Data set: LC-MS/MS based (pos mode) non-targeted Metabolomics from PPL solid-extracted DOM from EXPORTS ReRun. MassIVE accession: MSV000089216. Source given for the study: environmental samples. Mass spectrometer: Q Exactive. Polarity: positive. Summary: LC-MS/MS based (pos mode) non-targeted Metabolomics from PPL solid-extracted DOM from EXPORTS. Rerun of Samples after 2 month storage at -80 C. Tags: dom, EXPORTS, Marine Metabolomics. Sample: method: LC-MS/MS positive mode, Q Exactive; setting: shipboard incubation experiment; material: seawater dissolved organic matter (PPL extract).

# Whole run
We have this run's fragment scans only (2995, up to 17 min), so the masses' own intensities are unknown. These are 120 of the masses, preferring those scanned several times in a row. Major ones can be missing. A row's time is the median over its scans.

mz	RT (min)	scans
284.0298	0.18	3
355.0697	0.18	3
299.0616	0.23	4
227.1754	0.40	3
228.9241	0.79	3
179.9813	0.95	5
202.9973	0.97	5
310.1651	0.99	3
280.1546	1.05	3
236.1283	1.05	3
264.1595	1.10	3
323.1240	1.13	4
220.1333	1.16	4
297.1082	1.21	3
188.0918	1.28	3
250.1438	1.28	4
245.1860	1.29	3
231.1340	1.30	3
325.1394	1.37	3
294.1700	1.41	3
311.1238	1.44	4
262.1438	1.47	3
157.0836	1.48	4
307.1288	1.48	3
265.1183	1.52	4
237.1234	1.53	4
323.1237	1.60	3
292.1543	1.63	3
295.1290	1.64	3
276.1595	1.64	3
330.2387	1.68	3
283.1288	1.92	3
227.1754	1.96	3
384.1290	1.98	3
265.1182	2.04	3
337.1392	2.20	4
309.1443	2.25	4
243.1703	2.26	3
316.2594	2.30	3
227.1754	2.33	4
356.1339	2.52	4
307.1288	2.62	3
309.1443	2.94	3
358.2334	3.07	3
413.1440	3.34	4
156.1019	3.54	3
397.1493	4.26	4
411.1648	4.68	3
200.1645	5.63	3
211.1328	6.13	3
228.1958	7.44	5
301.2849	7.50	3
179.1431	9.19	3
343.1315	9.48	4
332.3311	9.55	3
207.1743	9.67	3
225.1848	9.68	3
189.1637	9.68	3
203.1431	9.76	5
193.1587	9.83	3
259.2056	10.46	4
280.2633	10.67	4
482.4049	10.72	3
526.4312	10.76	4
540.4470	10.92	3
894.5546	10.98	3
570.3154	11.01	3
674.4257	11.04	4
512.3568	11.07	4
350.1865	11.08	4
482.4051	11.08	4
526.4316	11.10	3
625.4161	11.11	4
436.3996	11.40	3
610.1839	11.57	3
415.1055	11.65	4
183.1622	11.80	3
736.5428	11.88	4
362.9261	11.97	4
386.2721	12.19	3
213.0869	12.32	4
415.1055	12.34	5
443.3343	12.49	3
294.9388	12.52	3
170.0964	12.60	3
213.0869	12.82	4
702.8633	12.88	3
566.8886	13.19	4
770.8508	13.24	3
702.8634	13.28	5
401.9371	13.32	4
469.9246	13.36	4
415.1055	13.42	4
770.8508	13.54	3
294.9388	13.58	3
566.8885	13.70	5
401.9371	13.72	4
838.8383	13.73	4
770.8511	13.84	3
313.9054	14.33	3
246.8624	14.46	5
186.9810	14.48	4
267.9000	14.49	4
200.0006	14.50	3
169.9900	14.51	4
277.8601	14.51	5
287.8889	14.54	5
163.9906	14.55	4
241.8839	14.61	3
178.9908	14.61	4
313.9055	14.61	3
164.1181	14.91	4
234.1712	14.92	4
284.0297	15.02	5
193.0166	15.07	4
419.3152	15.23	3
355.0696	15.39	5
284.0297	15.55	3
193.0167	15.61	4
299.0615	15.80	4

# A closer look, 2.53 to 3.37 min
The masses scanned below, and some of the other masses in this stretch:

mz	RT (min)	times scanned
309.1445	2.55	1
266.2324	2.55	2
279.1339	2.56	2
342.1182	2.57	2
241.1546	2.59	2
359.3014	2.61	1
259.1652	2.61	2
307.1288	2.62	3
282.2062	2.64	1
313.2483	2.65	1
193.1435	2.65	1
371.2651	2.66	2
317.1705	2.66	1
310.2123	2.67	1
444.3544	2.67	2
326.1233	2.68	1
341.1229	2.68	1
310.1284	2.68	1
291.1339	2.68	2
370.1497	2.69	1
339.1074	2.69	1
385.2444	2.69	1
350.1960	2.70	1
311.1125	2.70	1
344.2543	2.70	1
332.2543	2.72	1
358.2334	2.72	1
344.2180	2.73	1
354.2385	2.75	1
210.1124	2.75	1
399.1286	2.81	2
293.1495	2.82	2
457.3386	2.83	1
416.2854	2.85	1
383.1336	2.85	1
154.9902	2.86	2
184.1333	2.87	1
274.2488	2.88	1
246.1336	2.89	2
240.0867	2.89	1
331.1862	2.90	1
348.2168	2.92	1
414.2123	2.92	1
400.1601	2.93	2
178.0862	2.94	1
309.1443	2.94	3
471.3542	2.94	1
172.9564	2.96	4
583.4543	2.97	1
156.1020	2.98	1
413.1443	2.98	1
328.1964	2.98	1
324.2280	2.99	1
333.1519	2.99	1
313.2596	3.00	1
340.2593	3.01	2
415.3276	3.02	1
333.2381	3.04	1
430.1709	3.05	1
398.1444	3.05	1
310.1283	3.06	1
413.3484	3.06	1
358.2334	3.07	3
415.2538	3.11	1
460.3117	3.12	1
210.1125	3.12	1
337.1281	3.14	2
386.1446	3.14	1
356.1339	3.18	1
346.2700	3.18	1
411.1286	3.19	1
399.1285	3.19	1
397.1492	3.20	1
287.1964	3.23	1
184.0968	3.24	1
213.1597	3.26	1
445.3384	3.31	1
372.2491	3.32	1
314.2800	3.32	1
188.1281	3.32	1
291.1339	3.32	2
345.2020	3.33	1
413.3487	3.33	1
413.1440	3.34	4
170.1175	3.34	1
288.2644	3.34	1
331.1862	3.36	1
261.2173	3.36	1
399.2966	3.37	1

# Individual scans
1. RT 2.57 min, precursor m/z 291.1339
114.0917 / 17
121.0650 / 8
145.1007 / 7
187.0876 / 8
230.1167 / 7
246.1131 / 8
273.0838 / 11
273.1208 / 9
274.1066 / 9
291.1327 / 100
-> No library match. No formula scored well. Losses from the precursor: CH3NO to 246.1131. Fragments with one fitting formula: 121.0650 C8H9O+, 114.0917 C6H12NO+.

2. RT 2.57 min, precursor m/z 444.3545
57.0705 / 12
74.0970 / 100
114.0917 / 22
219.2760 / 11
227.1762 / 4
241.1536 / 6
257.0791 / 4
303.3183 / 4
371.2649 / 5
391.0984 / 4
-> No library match. No formula scored well. Fragments with one fitting formula: 114.0917 C6H12NO+, 74.0970 C4H12N+.

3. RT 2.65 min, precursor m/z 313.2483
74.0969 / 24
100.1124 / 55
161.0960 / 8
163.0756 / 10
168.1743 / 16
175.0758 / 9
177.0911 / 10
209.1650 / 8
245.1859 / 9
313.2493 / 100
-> Likely formula C17H32N2O3 ([M+H]+, ion C17H33N2O3+). A better scan would help confirm this.
Ranked candidates for C17H32N2O3 [M+H]+:
  O=C(O)CCCCC(=O)NCCCCCCNC1CCCC1 (in silico), p=16%
  something else, p=84%
Peak assignments:
  313.2493 = C17H33N2O3+ precursor
  245.1859 = C12H25N2O3+ (loss of C5H8)
  209.1650 = C12H21N2O+
  168.1743 = C11H22N+
  163.0756 = C10H11O2+
  161.0960 = C11H13O+
  100.1124 = C6H14N+
  74.0969 = C4H12N+

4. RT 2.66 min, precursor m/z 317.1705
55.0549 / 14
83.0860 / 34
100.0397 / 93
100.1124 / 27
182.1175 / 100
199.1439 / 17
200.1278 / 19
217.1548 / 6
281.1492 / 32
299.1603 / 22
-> Likely O=C(O)CCC(=O)NCCCCCCNC(=O)CCC(=O)O (C14H24N2O6, [M+H]+). Class: Carboxylic acids and derivatives.
Ranked candidates for C14H24N2O6 [M+H]+:
  O=C(O)CCC(=O)NCCCCCCNC(=O)CCC(=O)O, p=70%
  something else, p=30%
Peak assignments:
  299.1603 = C14H23N2O5+ (loss of H2O)
  217.1548 = C10H21N2O3+ (*NCCCCCCNC(=O)CCC(=O)O)
  200.1278 = C10H18NO3+ (*CCCCCCNC(=O)CCC(=O)O)
  199.1439 = C10H19N2O2+
  182.1175 = C10H16NO2+
  100.1124 = C6H14N+
  100.0397 = C4H6NO2+
  83.0860 = C6H11+
  55.0549 = C4H7+

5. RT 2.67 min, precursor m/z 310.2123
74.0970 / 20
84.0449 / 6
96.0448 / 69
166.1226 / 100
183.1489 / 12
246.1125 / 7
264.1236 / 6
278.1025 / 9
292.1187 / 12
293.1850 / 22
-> The ion is C16H28N3O3+.
Peak assignments:
  183.1489 = C10H19N2O+
  166.1226 = C10H16NO+
  96.0448 = C5H6NO+
  84.0449 = C4H6NO+
  74.0970 = C4H12N+

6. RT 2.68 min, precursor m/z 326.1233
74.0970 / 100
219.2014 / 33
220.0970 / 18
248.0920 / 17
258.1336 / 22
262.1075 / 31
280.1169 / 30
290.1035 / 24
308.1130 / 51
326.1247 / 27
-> Likely formula C15H19NO7 ([M+H]+, ion C15H20NO7+).
Peak assignments:
  326.1247 = C15H20NO7+ precursor
  308.1130 = C15H18NO6+ (loss of H2O)
  290.1035 = C15H16NO5+ (loss of 2 H2O)
  262.1075 = C14H16NO4+ (loss of CH2O2 + H2O)
  248.0920 = C13H14NO4+ (loss of C2H6O3)
  220.0970 = C12H14NO3+
  74.0970 = C4H12N+

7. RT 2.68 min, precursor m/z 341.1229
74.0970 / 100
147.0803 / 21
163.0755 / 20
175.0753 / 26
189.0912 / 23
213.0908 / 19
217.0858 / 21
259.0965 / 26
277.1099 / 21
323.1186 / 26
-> Ion formula probably C16H21O8+.
Peak assignments:
  259.0965 = C15H15O4+
  217.0858 = C13H13O3+
  213.0908 = C14H13O2+
  189.0912 = C12H13O2+
  175.0753 = C11H11O2+
  163.0755 = C10H11O2+
  147.0803 = C10H11O+

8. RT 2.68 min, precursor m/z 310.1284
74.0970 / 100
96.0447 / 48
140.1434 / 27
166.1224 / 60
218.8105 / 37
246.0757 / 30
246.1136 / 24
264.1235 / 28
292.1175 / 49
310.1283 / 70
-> Likely formula C15H19NO6 ([M+H]+, ion C15H20NO6+).
Peak assignments:
  310.1283 = C15H20NO6+ precursor
  264.1235 = C14H18NO4+ (loss of CH2O2)
  246.1136 = C14H16NO3+ (loss of CH2O2 + H2O)
  246.0757 = C13H12NO4+
  166.1224 = C10H16NO+
  96.0447 = C5H6NO+
  74.0970 = C4H12N+

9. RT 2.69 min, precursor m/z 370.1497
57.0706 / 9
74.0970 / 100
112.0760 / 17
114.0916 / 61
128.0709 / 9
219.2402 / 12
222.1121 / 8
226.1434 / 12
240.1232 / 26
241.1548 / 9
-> Ion formula probably C17H24NO8+.
Peak assignments:
  240.1232 = C12H18NO4+
  226.1434 = C12H20NO3+
  222.1121 = C12H16NO3+
  128.0709 = C6H10NO2+
  114.0916 = C6H12NO+
  112.0760 = C6H10NO+
  74.0970 = C4H12N+
  57.0706 = C4H9+

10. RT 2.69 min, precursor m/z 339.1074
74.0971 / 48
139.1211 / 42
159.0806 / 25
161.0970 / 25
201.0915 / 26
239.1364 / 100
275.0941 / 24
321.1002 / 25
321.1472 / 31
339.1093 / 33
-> Likely formula C16H18O8 ([M+H]+, ion C16H19O8+).
Peak assignments:
  339.1093 = C16H19O8+ precursor
  201.0915 = C13H13O2+
  161.0970 = C11H13O+
  159.0806 = C11H11O+

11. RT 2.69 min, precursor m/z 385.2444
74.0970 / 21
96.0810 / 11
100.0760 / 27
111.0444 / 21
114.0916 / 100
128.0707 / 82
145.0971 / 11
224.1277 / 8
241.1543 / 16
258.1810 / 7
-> Likely formula C18H32N4O5 ([M+H]+, ion C18H33N4O5+).
Peak assignments:
  258.1810 = C12H24N3O3+
  241.1543 = C12H21N2O3+
  224.1277 = C12H18NO3+
  145.0971 = C6H13N2O2+
  128.0707 = C6H10NO2+
  114.0916 = C6H12NO+
  111.0444 = C6H7O2+
  100.0760 = C5H10NO+
  96.0810 = C6H10N+
  74.0970 = C4H12N+

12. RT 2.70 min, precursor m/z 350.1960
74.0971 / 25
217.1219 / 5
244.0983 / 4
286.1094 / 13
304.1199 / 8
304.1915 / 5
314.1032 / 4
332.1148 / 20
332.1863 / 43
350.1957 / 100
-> Ion formula probably C19H28NO5+.
Peak assignments:
  350.1957 = C19H28NO5+ precursor
  332.1863 = C19H26NO4+ (loss of H2O)
  304.1915 = C18H26NO3+ (loss of CH2O2)
  217.1219 = C14H17O2+
  74.0971 = C4H12N+

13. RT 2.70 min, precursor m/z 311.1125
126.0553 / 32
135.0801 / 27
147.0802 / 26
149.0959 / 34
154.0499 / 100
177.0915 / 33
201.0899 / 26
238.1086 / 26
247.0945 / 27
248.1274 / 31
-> Likely formula C15H18O7 ([M+H]+, ion C15H19O7+).
Peak assignments:
  177.0915 = C11H13O2+
  149.0959 = C10H13O+
  147.0802 = C10H11O+
  135.0801 = C9H11O+

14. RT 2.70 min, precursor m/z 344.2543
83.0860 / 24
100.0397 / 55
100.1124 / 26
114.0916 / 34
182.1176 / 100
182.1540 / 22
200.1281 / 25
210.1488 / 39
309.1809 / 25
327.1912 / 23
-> Ion formula probably C17H34N3O4+.
Peak assignments:
  210.1488 = C12H20NO2+
  200.1281 = C10H18NO3+
  182.1540 = C11H20NO+
  182.1176 = C10H16NO2+
  114.0916 = C6H12NO+
  100.1124 = C6H14N+
  100.0397 = C4H6NO2+
  83.0860 = C6H11+

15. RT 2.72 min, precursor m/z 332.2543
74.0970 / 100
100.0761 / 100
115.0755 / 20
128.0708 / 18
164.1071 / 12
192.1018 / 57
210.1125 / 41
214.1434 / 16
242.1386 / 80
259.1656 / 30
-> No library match. Tentative formulas, best first: C16H34N3O4+ 0.25. Fragments with one fitting formula: 128.0708 C6H10NO2+, 115.0755 C6H11O2+, 100.0761 C5H10NO+, 74.0970 C4H12N+.

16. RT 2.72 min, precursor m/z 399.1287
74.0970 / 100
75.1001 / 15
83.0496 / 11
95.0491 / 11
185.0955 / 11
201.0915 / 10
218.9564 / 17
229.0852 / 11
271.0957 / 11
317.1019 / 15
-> Ion formula probably C18H23O10+. A better scan would help confirm this. Some main peaks are unassigned, so the spectrum may be mixed.

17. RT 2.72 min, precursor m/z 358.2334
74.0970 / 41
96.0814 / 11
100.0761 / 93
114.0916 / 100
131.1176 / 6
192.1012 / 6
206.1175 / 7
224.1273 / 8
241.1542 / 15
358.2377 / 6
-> Likely formula C17H31N3O5 ([M+H]+, ion C17H32N3O5+).
Peak assignments:
  358.2377 = C17H32N3O5+ precursor
  131.1176 = C6H15N2O+
  114.0916 = C6H12NO+
  100.0761 = C5H10NO+
  96.0814 = C6H10N+
  74.0970 = C4H12N+

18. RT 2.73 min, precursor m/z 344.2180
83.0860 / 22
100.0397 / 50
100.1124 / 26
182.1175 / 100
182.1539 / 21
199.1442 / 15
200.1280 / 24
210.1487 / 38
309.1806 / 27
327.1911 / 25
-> Likely formula C16H29N3O5 ([M+H]+, ion C16H30N3O5+).
Peak assignments:
  309.1806 = C16H25N2O4+ (loss of H2O + NH3)
  210.1487 = C12H20NO2+
  200.1280 = C10H18NO3+
  199.1442 = C10H19N2O2+
  182.1539 = C11H20NO+
  182.1175 = C10H16NO2+
  100.1124 = C6H14N+
  100.0397 = C4H6NO2+
  83.0860 = C6H11+

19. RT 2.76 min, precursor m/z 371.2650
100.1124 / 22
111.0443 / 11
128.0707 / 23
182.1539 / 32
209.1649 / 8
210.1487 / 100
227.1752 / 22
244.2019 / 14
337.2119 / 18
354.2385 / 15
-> Likely N'-[6-[(6-amino-6-oxohexanoyl)amino]hexyl]hexanediamide, NC(=O)CCCCC(=O)NCCCCCCNC(=O)CCCCC(N)=O (C18H34N4O4, [M+H]+).
Ranked candidates for C18H34N4O4 [M+H]+:
  N'-[6-[(6-amino-6-oxohexanoyl)amino]hexyl]hexanediamide, NC(=O)CCCCC(=O)NCCCCCCNC(=O)CCCCC(N)=O, p=76%
  something else, p=24%
Peak assignments:
  244.2019 = C12H26N3O2+ (*NCCCCCCNC(=O)CCCCC(N)=O)
  227.1752 = C12H23N2O2+ (*CCCCCCNC(=O)CCCCC(N)=O)
  210.1487 = C12H20NO2+
  209.1649 = C12H21N2O+
  182.1539 = C11H20NO+
  128.0707 = C6H10NO2+ (*C(=O)CCCCC(N)=O)
  111.0443 = C6H7O2+
  100.1124 = C6H14N+

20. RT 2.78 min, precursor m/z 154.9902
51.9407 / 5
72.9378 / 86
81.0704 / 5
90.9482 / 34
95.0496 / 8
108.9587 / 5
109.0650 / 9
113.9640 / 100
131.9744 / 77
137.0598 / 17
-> Likely inorganic or metal-containing ion.

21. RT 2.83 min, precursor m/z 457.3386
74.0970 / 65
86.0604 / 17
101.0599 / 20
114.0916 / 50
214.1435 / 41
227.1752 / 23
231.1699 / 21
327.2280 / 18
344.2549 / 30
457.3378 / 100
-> Likely formula C23H44N4O5 ([M+H]+, ion C23H45N4O5+). Class: Carboxylic acids and derivatives.
Ranked candidates for C23H44N4O5 [M+H]+:
  COC(=O)CCCNC(=O)CCCCCNC(=O)CCCCCNC(=O)CCCCCN (in silico), p=12%
  something else, p=88%
Peak assignments:
  457.3378 = C23H45N4O5+ precursor
  344.2549 = C17H34N3O4+
  327.2280 = C17H31N2O4+
  231.1699 = C11H23N2O3+
  227.1752 = C12H23N2O2+
  214.1435 = C11H20NO3+
  114.0916 = C6H12NO+
  101.0599 = C5H9O2+
  86.0604 = C4H8NO+
  74.0970 = C4H12N+

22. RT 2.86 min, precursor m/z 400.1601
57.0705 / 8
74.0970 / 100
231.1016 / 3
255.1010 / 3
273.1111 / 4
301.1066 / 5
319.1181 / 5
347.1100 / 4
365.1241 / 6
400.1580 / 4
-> Ion formula probably C18H26NO9+.
Peak assignments:
  400.1580 = C18H26NO9+ precursor
  365.1241 = C18H21O8+ (loss of H2O + NH3)
  319.1181 = C17H19O6+
  74.0970 = C4H12N+
  57.0705 = C4H9+

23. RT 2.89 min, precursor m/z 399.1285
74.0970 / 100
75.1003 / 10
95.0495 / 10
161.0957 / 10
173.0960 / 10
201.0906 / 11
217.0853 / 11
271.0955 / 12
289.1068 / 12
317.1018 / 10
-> The ion is C18H23O10+. A better scan would help confirm this. Some main peaks are unassigned, so the spectrum may be mixed.

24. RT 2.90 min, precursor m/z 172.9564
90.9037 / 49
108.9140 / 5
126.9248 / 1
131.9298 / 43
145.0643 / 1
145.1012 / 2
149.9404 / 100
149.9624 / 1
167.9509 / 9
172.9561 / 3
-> Likely inorganic or metal-containing ion.

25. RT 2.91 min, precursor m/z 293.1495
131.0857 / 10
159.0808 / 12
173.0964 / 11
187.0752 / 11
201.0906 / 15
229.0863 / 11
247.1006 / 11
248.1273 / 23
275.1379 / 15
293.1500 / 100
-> Ion formula probably C15H21N2O4+. A better scan would help confirm this.
Ranked candidates for C15H20N2O4 [M+H]+:
  Bripiodionen, CC(C)C1OC(=C2C(=O)C(CC(N)=O)N=C2O)C=CC1C, p=13%
  something else, p=87%
Peak assignments:
  293.1500 = C15H21N2O4+ precursor
  229.0863 = C14H13O3+
  201.0906 = C13H13O2+ (loss of C2H8N2O2)
  187.0752 = C12H11O2+
  173.0964 = C12H13O+
  159.0808 = C11H11O+
  131.0857 = C10H11+

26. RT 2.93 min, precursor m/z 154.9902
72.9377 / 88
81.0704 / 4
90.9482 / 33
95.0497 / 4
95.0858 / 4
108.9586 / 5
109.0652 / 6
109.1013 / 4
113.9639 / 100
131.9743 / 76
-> Likely inorganic or metal-containing ion.

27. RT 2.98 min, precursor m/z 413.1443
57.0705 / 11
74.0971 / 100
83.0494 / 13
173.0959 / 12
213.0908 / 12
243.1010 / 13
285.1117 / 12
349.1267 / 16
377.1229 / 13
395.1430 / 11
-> Ion formula probably C19H25O10+.

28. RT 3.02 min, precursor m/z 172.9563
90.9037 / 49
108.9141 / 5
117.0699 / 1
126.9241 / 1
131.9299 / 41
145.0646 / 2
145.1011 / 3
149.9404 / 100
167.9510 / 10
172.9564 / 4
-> Likely inorganic or metal-containing ion.

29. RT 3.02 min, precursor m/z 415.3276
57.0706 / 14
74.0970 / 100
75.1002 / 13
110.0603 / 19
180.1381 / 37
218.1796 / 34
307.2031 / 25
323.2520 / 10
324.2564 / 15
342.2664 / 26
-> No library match. No formula scored well. Fragments with one fitting formula: 110.0603 C6H8NO+, 74.0970 C4H12N+.

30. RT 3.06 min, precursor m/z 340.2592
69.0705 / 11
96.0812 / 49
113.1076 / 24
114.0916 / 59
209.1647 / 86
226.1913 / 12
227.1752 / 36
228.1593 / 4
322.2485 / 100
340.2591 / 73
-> The ion is C18H34N3O3+. Class: Lactams.
Peak assignments:
  340.2591 = C18H34N3O3+ precursor
  228.1593 = C12H22NO3+
  227.1752 = C12H23N2O2+
  226.1913 = C12H24N3O+
  209.1647 = C12H21N2O+
  114.0916 = C6H12NO+
  113.1076 = C6H13N2+
  96.0812 = C6H10N+
  69.0705 = C5H9+

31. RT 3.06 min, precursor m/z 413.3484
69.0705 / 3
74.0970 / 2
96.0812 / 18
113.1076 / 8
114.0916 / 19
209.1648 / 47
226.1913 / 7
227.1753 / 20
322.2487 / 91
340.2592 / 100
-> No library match. No formula scored well. Fragments with one fitting formula: 114.0916 C6H12NO+, 113.1076 C6H13N2+, 96.0812 C6H10N+.

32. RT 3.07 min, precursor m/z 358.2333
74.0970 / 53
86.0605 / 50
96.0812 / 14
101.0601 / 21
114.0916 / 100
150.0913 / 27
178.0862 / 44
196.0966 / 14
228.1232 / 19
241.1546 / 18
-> Ion formula probably C17H32N3O5+.
Peak assignments:
  241.1546 = C12H21N2O3+
  228.1232 = C11H18NO4+
  196.0966 = C10H14NO3+
  178.0862 = C10H12NO2+
  150.0913 = C9H12NO+
  114.0916 = C6H12NO+
  101.0601 = C5H9O2+
  96.0812 = C6H10N+
  86.0605 = C4H8NO+
  74.0970 = C4H12N+

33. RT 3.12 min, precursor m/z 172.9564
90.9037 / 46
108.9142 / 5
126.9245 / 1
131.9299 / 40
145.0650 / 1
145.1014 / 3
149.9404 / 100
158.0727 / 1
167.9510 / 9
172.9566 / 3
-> Likely inorganic or metal-containing ion.

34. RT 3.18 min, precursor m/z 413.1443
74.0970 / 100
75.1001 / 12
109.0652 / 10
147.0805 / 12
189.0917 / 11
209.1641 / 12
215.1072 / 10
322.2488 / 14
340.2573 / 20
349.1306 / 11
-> The ion is C19H25O10+. A better scan would help confirm this. Some main peaks are unassigned, so the spectrum may be mixed.

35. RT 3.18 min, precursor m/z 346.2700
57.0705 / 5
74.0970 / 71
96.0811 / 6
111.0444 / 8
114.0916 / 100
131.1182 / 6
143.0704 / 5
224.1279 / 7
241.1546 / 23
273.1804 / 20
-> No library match. Tentative formulas, best first: C17H36N3O4+ 0.27. Fragments with one fitting formula: 131.1182 C6H15N2O+, 114.0916 C6H12NO+, 111.0444 C6H7O2+, 96.0811 C6H10N+, 74.0970 C4H12N+.

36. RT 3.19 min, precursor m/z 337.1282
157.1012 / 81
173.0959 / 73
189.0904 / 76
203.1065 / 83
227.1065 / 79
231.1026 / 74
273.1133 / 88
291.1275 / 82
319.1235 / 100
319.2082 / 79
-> Likely formula C17H20O7 ([M+H]+, ion C17H21O7+).
Peak assignments:
  273.1133 = C16H17O4+ (loss of CH2O2 + H2O)
  231.1026 = C14H15O3+
  227.1065 = C15H15O2+
  203.1065 = C13H15O2+
  173.0959 = C12H13O+
  157.1012 = C12H13+

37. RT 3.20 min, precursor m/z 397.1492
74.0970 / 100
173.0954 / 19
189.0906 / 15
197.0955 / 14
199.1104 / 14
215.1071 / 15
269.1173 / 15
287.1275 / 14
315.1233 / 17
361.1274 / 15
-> Likely formula C19H24O9 ([M+H]+, ion C19H25O9+).

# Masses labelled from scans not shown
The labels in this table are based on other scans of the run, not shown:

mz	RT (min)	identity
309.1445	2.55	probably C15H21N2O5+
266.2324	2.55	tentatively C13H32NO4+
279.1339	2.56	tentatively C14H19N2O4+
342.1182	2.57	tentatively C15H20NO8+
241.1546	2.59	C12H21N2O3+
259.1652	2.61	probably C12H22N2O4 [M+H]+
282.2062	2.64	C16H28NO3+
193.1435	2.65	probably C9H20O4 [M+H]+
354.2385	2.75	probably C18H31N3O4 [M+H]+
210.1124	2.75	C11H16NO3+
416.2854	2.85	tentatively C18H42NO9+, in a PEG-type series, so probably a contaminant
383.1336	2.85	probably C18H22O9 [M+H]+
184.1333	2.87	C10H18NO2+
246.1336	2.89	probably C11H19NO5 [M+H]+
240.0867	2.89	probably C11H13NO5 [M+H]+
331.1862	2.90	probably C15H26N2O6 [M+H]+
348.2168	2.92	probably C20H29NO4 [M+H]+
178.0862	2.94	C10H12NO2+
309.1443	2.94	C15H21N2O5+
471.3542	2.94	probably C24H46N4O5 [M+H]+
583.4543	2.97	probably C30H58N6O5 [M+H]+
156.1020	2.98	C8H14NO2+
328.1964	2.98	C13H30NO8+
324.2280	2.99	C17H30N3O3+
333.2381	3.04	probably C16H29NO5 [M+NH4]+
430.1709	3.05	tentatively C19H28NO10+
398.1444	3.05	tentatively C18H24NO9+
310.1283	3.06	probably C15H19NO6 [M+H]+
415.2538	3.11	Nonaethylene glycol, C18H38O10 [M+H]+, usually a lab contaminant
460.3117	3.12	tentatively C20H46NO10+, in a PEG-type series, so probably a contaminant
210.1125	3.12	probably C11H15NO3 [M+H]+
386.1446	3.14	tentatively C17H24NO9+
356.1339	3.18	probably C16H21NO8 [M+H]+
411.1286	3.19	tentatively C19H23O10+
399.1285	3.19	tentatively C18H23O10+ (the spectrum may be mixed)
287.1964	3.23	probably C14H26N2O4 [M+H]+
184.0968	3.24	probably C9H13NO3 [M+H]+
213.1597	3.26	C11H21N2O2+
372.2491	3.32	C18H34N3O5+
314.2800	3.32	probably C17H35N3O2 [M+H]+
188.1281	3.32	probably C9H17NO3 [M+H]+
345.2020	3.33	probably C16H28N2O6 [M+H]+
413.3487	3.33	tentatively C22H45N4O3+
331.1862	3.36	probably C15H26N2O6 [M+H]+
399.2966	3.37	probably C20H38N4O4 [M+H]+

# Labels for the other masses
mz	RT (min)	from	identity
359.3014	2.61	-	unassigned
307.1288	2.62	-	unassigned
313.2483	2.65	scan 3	probably C17H32N2O3 [M+H]+
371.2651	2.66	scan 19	likely N'-[6-[(6-amino-6-oxohexanoyl)amino]hexyl]hexanediamide, C18H34N4O4 [M+H]+, usually a lab contaminant
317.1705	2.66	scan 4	likely O=C(O)CCC(=O)NCCCCCCNC(=O)CCC(=O)O, C14H24N2O6 [M+H]+, usually a lab contaminant
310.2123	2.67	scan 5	C16H28N3O3+
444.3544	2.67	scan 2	unassigned
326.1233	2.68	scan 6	probably C15H19NO7 [M+H]+
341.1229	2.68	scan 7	tentatively C16H21O8+
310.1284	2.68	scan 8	probably C15H19NO6 [M+H]+
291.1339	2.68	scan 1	unassigned
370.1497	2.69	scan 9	tentatively C17H24NO8+
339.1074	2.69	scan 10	probably C16H18O8 [M+H]+
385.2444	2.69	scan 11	probably C18H32N4O5 [M+H]+
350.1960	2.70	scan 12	tentatively C19H28NO5+
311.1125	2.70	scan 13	probably C15H18O7 [M+H]+
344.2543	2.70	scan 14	tentatively C17H34N3O4+
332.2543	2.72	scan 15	unassigned
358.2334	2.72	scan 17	probably C17H31N3O5 [M+H]+
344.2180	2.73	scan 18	probably C16H29N3O5 [M+H]+
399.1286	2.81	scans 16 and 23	tentatively C18H23O10+ (the spectrum may be mixed)
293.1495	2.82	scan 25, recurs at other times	tentatively C15H21N2O4+ (perhaps background, or a peak's tail)
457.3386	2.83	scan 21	probably C23H44N4O5 [M+H]+
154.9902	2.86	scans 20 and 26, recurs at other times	probably an inorganic or metal-containing ion (perhaps background, or a peak's tail)
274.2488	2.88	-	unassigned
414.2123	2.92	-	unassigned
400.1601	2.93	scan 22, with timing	probably [M+NH4]+ of the molecule that gives 383.1336 (C18H22O9)
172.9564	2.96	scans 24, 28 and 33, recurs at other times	probably an inorganic or metal-containing ion (perhaps background, or a peak's tail)
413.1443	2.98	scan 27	tentatively C19H25O10+
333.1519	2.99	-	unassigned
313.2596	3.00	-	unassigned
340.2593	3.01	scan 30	C18H34N3O3+
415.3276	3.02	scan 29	unassigned
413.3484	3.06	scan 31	unassigned
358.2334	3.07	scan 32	tentatively C17H32N3O5+
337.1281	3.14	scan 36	probably C17H20O7 [M+H]+
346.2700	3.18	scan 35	unassigned
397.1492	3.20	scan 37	probably C19H24O9 [M+H]+
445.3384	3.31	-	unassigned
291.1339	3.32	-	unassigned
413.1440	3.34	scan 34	probably C19H25O10+ (the spectrum may be mixed)
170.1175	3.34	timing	probably [M+H-H2O]+ of the molecule that gives 188.1281 (C9H17NO3)
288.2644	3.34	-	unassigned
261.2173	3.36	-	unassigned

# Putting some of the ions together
- At 2.85 min, 2 masses probably come from one molecule, C18H22O9: 383.1336 [M+H]+ and 400.1601 [M+NH4]+.
- At 3.32 min, 2 masses probably come from one molecule, C9H17NO3: 188.1281 [M+H]+ and 170.1175 [M+H-H2O]+.